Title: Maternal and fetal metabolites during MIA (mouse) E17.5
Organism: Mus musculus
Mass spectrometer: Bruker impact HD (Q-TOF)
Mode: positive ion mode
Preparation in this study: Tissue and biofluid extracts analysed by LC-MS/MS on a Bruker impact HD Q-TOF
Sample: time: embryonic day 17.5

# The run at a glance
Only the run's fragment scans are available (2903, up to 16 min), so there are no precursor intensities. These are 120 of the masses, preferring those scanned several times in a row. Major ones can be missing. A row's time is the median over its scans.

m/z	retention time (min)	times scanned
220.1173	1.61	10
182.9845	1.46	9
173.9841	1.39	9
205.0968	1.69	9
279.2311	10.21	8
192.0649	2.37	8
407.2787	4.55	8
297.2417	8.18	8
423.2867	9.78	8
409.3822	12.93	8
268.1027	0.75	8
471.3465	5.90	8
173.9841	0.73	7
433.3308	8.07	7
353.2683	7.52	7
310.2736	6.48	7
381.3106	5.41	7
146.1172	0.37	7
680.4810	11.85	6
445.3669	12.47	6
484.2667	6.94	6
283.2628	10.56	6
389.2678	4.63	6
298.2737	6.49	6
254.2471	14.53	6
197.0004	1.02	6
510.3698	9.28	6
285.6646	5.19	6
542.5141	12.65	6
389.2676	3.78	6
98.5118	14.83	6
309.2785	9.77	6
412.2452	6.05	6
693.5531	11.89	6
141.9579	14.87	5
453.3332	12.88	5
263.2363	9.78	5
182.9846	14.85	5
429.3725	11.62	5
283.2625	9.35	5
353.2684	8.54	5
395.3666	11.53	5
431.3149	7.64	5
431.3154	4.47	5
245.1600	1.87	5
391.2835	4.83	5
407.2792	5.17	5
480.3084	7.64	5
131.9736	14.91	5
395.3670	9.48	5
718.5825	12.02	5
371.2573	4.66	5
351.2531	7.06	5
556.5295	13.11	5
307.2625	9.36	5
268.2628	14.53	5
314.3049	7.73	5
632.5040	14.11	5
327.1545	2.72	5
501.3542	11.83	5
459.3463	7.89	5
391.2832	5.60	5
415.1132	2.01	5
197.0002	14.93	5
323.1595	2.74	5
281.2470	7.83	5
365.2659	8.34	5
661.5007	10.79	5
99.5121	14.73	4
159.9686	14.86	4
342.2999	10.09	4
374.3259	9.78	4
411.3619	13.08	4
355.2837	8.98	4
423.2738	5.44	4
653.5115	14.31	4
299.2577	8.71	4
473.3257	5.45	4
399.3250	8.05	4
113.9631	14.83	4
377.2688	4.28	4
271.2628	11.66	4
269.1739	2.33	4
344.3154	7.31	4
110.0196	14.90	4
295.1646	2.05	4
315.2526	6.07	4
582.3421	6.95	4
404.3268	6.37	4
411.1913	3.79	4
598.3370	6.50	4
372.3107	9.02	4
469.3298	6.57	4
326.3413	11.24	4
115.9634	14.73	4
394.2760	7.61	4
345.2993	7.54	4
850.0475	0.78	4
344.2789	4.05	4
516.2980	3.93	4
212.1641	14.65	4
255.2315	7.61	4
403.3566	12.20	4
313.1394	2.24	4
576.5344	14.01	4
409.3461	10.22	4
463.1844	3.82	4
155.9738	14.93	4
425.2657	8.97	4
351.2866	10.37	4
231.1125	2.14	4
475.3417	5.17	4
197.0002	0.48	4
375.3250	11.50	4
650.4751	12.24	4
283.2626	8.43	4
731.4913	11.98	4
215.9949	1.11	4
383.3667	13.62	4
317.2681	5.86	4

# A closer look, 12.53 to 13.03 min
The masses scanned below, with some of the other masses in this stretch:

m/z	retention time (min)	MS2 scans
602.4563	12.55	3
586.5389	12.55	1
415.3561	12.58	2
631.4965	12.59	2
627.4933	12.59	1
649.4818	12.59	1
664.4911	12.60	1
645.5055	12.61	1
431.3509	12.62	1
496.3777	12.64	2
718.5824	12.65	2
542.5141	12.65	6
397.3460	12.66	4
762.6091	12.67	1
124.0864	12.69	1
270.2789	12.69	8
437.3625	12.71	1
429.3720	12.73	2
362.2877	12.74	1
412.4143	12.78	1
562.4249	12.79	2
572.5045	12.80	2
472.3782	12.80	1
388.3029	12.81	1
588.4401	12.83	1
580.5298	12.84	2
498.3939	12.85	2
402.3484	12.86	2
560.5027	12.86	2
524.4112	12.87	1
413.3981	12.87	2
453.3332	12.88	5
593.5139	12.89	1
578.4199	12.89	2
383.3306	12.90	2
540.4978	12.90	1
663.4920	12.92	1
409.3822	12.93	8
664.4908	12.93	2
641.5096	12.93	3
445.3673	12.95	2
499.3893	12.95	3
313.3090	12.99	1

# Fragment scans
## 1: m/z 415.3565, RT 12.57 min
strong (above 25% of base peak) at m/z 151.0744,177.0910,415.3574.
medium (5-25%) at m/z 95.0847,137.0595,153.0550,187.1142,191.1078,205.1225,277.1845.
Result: Ion formula probably C28H47O2+.
Candidates for C28H46O2 [M+H]+, with the chance of each:
  0.10 CC(=CCCC(C)CCCC1(C)CCc2c(C)c(O)cc(C)c2O1)CCCC(C)C
  0.09 CC(=CCCC(C)CCCC1(C)CCc2cc(O)c(C)c(C)c2O1)CCCC(C)C
  0.09 CC(C)=CCCC(C)CCCC(C)CCCC1(C)CCc2c(C)c(O)cc(C)c2O1
  0.09 CC(C)=CCCC(C)CCCC(C)CCCC1(C)CCc2cc(O)c(C)c(C)c2O1
  0.07 CC(=CCCC1(C)CCc2c(C)c(O)cc(C)c2O1)CCCC(C)CCCC(C)C
  0.56 something else
Peaks:
  95.0847 C7H11+
  137.0595 C8H9O2+
  151.0744 C9H11O2+
  177.0910 C11H13O2+
  205.1225 C13H17O2+
  415.3574 C28H47O2+ precursor

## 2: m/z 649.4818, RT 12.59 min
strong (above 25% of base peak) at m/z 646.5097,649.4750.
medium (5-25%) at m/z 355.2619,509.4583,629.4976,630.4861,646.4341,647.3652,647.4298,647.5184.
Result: Not annotated.

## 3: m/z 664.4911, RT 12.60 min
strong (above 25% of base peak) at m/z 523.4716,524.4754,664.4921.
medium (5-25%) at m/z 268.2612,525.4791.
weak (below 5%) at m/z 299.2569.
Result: Fragments are those of a phosphatidylethanolamine. Mass fits PE 30:0, C35H70NO8P, as [M+H]+.
Peaks:
  268.2612 C17H34NO+
  299.2569 C18H35O3+
  523.4716 C33H63O4+
  664.4921 C35H71NO8P+ precursor

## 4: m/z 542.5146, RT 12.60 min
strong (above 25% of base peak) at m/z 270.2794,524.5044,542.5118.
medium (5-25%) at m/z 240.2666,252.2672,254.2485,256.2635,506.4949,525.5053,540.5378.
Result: The ion is C33H68NO4+. This scan alone may not settle the call.

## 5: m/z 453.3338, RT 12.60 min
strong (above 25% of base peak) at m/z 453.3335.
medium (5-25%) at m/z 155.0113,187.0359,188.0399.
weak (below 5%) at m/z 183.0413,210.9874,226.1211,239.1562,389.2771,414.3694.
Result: Ion formula probably C28H46NaO3+. This ion alone may not settle the call.

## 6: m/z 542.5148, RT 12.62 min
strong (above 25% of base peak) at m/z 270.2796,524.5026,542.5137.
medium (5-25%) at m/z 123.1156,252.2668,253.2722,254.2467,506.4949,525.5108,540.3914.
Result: C33H68NO4+; most likely C33H67NO4 as [M+H]+. No structure assigned. This scan alone may not settle the call.
Peaks:
  123.1156 C9H15+
  252.2668 C17H34N+
  254.2467 C16H32NO+
  524.5026 C33H66NO3+ (loss of H2O)
  542.5137 C33H68NO4+ precursor

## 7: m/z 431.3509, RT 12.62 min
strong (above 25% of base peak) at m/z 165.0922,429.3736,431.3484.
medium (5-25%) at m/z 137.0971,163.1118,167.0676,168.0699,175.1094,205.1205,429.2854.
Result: Ion formula probably C28H47O3+.

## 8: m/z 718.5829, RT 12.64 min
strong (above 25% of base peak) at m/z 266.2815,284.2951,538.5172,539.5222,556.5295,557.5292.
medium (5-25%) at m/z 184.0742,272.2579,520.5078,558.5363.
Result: A weak lead: HexCer 34:0;O3, C40H79NO9, [M+H]+.
Peaks:
  272.2579 C16H34NO2+
  284.2951 C18H38NO+
  520.5078 C34H66NO2+
  538.5172 C34H68NO3+
  556.5295 C34H70NO4+
  557.5292 C38H69O2+

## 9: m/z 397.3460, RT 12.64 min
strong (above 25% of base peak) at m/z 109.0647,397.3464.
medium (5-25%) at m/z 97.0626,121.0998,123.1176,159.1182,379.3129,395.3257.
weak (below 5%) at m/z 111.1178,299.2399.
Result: Ion formula probably C28H45O+.

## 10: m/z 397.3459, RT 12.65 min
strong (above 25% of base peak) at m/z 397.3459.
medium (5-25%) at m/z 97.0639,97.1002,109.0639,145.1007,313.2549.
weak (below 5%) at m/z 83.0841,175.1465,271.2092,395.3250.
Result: The ion is C28H45O+.
Candidates for C28H44O [M+H]+, with the chance of each:
  0.14 C=CC(C)CCCC(C)C1CCC2C3CCC4=CC(=O)CCC4(C)C3CCC12C
  0.10 ergosta-5,7,24(28)-trien-3beta-ol, C=C(CCC(C)C1CCC2C3=CC=C4CC(O)CCC4(C)C3CCC21C)C(C)C
  0.09 C=C(C)C(C)CCC(C)C1CCC2C3CCC4=CC(=O)CCC4(C)C3CCC12C
  0.07 CC(C)=C(C)CCC(C)C1CCC2C3CCC4=CC(=O)CCC4(C)C3CCC12C
  0.05 CC(C)C(C)C=CC(C)C1CCC2C3CCC4=CC(=O)CCC4(C)C3CCC12C
  0.55 something else
Peaks:
  97.0639 C6H9O+
  97.1002 C7H13+
  109.0639 C7H9O+
  145.1007 C11H13+
  175.1465 C13H19+
  397.3459 C28H45O+ precursor

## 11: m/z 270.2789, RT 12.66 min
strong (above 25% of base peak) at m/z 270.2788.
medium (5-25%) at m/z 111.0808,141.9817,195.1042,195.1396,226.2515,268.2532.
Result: Ion formula probably C17H36NO+. May be an in-source fragment.

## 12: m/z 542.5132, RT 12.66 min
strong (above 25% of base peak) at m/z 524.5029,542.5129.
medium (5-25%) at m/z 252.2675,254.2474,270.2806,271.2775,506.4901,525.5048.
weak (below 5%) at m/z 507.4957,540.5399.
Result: C33H68NO4+; most likely C33H67NO4 as [M+H]+. No structure assigned. This scan alone may not settle the call.
Peaks:
  252.2675 C17H34N+
  254.2474 C16H32NO+
  506.4901 C33H64NO2+ (loss of 2 H2O)
  524.5029 C33H66NO3+ (loss of H2O)
  542.5129 C33H68NO4+ precursor

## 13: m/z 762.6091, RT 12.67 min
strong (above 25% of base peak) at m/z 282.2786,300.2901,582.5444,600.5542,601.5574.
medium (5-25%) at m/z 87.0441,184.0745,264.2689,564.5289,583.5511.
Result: C42H84NO10+; most likely C42H83NO10 as [M+H]+. No structure assigned.
Peaks:
  87.0441 C4H7O2+
  264.2689 C18H34N+
  282.2786 C18H36NO+
  582.5444 C36H72NO4+
  600.5542 C36H74NO5+

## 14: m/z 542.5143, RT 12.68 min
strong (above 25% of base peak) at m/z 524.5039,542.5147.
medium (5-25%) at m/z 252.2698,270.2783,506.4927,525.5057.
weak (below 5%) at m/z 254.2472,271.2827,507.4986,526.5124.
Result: C33H68NO4+; most likely C33H67NO4 as [M+H]+. No structure assigned.
Peaks:
  254.2472 C16H32NO+
  270.2783 C17H36NO+
  506.4927 C33H64NO2+ (loss of 2 H2O)
  524.5039 C33H66NO3+ (loss of H2O)
  542.5147 C33H68NO4+ precursor

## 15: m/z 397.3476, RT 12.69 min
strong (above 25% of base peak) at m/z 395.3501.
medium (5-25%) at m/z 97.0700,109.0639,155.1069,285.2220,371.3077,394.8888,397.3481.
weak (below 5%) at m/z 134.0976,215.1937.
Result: Ion formula probably C28H45O+. This scan alone may not settle the call. Much of the strong signal is not assigned to this ion.

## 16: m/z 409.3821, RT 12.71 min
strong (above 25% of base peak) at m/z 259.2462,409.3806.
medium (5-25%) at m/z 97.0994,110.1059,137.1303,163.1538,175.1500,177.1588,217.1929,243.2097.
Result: Ion formula probably C30H49+.

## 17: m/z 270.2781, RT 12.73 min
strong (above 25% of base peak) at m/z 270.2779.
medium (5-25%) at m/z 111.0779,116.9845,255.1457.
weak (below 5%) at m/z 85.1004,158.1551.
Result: The ion is C17H36NO+. May be an in-source fragment.

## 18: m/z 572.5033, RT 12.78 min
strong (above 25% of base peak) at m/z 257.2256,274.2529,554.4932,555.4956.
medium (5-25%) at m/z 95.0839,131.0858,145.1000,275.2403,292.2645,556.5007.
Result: Neutral losses: H2O to 554.4932. Low-mass fragments fit 145.1000 C11H13+.

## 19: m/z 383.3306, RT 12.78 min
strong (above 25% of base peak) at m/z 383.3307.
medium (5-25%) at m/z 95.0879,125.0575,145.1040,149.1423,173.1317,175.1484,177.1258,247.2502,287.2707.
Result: Ion formula probably C27H43O+.

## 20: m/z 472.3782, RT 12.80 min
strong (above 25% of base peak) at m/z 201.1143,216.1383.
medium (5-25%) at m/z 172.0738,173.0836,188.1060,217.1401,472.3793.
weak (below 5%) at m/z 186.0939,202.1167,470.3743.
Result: C30H50NO3+; most likely C30H49NO3 as [M+H]+. No structure assigned.
Peaks:
  188.1060 C12H14NO+
  201.1143 C13H15NO+•
  216.1383 C14H18NO+
  472.3793 C30H50NO3+ precursor

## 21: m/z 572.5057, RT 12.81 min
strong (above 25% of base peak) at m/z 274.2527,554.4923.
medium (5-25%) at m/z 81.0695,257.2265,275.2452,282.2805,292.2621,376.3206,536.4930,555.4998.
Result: A weak lead: Cer 37:5;O2, C37H65NO3, [M+H]+.
Peaks:
  81.0695 C6H9+
  257.2265 C19H29+
  274.2527 C19H32N+
  292.2621 C19H34NO+
  376.3206 C24H42NO2+
  554.4923 C37H64NO2+ (loss of H2O)
  555.4998 C37H65NO2+•

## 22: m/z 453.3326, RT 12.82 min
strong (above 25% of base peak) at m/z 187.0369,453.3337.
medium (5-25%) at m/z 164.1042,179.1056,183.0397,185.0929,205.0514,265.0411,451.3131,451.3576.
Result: No annotation.

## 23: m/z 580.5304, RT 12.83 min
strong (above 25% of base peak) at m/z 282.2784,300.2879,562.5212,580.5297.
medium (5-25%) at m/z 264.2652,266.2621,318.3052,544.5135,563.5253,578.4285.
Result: C36H70NO4+; most likely C36H69NO4 as [M+H]+. No structure assigned.

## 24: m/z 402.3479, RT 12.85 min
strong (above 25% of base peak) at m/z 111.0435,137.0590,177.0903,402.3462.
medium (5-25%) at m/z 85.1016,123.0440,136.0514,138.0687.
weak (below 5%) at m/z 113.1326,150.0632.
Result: Low-mass fragments fit 123.0440 C7H7O2+, 113.1326 C8H17+, 111.0435 C6H7O2+, 85.1016 C6H13+.

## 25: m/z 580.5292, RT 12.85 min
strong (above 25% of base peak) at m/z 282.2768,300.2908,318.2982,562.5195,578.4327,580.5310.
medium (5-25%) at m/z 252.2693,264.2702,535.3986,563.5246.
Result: C36H70NO4+; most likely C36H69NO4 as [M+H]+. No structure assigned.

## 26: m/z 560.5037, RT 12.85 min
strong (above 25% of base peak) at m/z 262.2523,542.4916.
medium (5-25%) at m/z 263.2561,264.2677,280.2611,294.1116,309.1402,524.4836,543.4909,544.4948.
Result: A weak lead: Cer 36:4;O2, C36H65NO3, [M+H]+.
Peaks:
  262.2523 C18H32N+
  264.2677 C18H34N+
  280.2611 C18H34NO+
  542.4916 C36H64NO2+ (loss of H2O)

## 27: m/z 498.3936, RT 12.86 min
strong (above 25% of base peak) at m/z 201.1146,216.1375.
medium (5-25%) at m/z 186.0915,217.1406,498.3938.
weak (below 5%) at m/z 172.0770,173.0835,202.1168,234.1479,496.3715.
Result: Formula candidates: C32H52NO3+, score 0.69. If C32H52NO3+: assigned ions: 216.1375 C14H18NO+, 186.0915 C12H12NO+.

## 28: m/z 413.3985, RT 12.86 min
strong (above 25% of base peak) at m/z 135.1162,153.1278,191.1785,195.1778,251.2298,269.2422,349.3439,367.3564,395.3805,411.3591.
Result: The ion is C26H53O3+. Much of the strong signal is not assigned to this ion.

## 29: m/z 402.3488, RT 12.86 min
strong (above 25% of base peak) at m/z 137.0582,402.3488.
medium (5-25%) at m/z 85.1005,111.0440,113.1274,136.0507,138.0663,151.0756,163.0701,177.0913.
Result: Low-mass fragments fit 111.0440 C6H7O2+, 85.1005 C6H13+.

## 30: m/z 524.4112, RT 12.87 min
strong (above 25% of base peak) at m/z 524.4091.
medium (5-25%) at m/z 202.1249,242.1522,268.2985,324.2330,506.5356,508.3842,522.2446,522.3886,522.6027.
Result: Unassigned.

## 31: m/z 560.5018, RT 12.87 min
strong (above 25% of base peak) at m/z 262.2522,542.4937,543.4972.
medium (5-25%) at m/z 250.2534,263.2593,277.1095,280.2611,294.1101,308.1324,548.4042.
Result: A weak lead: Cer 36:4;O2, C36H65NO3, [M+H]+.
Peaks:
  262.2522 C18H32N+
  280.2611 C18H34NO+
  542.4937 C36H64NO2+ (loss of H2O)

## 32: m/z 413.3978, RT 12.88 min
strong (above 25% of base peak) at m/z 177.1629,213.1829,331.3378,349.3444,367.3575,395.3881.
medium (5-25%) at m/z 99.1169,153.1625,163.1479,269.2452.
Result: Ion formula probably C26H53O3+. Class: Fatty Acyls.
Peaks:
  99.1169 C7H15+
  153.1625 C11H21+
  163.1479 C12H19+
  177.1629 C13H21+
  269.2452 C17H33O2+
  349.3444 C24H45O+
  395.3881 C26H51O2+ (loss of H2O)

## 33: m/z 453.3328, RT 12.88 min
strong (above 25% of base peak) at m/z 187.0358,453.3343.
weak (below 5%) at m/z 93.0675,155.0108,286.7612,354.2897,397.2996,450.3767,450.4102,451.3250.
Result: Ion formula probably C28H46NaO3+.
Peaks:
  187.0358 C9H8NaO3+
  453.3343 C28H46NaO3+ precursor

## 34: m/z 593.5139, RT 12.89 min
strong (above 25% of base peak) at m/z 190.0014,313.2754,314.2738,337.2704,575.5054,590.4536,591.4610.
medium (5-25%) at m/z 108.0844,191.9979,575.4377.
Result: Ion formula probably C37H69O5+. Much of the strong signal is not assigned to this ion.

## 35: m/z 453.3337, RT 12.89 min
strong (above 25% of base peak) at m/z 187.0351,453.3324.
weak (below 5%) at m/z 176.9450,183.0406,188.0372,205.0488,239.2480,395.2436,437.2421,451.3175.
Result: Formula candidates: C23H50O6P+, score 0.61. The first would be C23H49O6P as [M+H]+. If C23H50O6P+: peaks explained: 187.0351 C4H12O6P+, 183.0406 C5H12O5P+.

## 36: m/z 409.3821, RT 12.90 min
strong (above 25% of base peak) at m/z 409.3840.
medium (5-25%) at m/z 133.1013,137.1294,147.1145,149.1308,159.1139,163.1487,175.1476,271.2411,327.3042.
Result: Low-mass fragments fit 133.1013 C10H13+.

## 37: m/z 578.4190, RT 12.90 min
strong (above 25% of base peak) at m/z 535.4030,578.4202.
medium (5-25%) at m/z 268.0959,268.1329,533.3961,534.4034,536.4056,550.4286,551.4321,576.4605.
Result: Neutral losses: CH3NO to 533.3961.

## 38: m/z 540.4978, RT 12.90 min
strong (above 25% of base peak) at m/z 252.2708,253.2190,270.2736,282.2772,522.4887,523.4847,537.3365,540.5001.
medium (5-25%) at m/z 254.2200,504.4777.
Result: No annotation.

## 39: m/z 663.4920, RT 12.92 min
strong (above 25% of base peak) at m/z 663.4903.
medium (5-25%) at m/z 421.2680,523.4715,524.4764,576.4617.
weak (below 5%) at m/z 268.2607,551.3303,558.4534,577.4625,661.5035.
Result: [M+Na]+ of C36H68N2O7; a weak lead is CCCCCCCCCCCCCCCCCC(=O)OC(CCCCCC)CCCCCC(=O)NCC(=O)NC(CO)C(=O)O or something close to it. This ion alone may not settle the call.
Peaks:
  523.4715 C33H63O4+
  576.4617 C35H62NO5+
  663.4903 C36H68N2NaO7+ precursor

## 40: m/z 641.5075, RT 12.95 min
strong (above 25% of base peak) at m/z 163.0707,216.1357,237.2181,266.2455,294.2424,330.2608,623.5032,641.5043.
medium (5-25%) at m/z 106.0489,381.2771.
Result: Appears at about the same time as scan 39, and together they fit one molecule, C36H68N2O7, as [M+Na]+ there and [M+H]+ here. So this ion is probably C36H69N2O7+.

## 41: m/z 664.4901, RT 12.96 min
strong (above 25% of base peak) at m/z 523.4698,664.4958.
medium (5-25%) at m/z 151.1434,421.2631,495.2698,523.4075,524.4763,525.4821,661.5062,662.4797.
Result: PE 30:0, C35H70NO8P, [M+H]+; phosphatidylethanolamine by its class-specific fragments.
Peaks:
  523.4698 C33H63O4+
  664.4958 C35H71NO8P+ precursor

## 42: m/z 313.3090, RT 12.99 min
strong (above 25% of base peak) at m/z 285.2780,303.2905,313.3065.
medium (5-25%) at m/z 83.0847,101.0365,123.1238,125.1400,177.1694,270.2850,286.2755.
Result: Neutral losses: C2H4 to 285.2780. Low-mass fragments fit 83.0847 C6H11+.

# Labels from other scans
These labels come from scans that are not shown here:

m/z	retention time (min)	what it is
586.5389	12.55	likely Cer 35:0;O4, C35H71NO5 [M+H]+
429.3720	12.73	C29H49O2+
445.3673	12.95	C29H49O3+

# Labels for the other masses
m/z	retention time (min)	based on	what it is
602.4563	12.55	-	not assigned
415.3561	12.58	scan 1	tentatively C28H47O2+
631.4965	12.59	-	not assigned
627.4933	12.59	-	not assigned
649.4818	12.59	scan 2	not assigned
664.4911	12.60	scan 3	PE 30:0, C35H70NO8P [M+H]+
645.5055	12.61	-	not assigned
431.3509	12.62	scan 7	tentatively C28H47O3+
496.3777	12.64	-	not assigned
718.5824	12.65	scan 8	tentatively HexCer 34:0;O3, C40H79NO9 [M+H]+
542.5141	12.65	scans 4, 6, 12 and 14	probably C33H67NO4 [M+H]+
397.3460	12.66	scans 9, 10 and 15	tentatively C28H45O+
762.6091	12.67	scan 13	probably C42H83NO10 [M+H]+
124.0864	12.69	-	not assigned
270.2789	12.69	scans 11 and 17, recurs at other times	tentatively C17H36NO+ (perhaps background, or a peak's tail)
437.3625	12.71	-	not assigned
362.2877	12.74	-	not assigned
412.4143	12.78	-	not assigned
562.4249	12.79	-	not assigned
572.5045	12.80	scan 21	tentatively Cer 37:5;O2, C37H65NO3 [M+H]+
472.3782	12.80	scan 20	probably C30H49NO3 [M+H]+
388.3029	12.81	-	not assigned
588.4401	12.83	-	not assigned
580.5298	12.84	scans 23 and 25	probably C36H69NO4 [M+H]+
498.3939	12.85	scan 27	not assigned
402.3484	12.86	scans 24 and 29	not assigned
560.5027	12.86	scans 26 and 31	tentatively Cer 36:4;O2, C36H65NO3 [M+H]+
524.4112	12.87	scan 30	not assigned
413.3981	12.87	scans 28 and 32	probably C26H53O3+ (the spectrum may be mixed)
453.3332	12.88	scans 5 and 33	tentatively C28H46NaO3+
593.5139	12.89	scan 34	tentatively C37H69O5+ (the spectrum may be mixed)
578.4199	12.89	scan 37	not assigned
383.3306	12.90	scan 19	tentatively C27H43O+
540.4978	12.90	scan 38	not assigned
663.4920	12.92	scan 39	tentatively CCCCCCCCCCCCCCCCCC(=O)OC(CCCCCC)CCCCCC(=O)NCC(=O)NC(CO)C(=O)O or an isomer, C36H68N2O7 [M+Na]+
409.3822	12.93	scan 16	tentatively C30H49+
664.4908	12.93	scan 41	PE 30:0, C35H70NO8P [M+H]+
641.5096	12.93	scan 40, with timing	probably [M+H]+ of the molecule that gives 663.4920 (C36H68N2O7)
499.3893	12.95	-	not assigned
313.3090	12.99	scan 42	not assigned

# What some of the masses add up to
- At 12.92 min, 2 masses probably come from one molecule, tentatively CCCCCCCCCCCCCCCCCC(=O)OC(CCCCCC)CCCCCC(=O)NCC(=O)NC(CO)C(=O)O or an isomer (C36H68N2O7): 663.4920 [M+Na]+ and 641.5096 [M+H]+.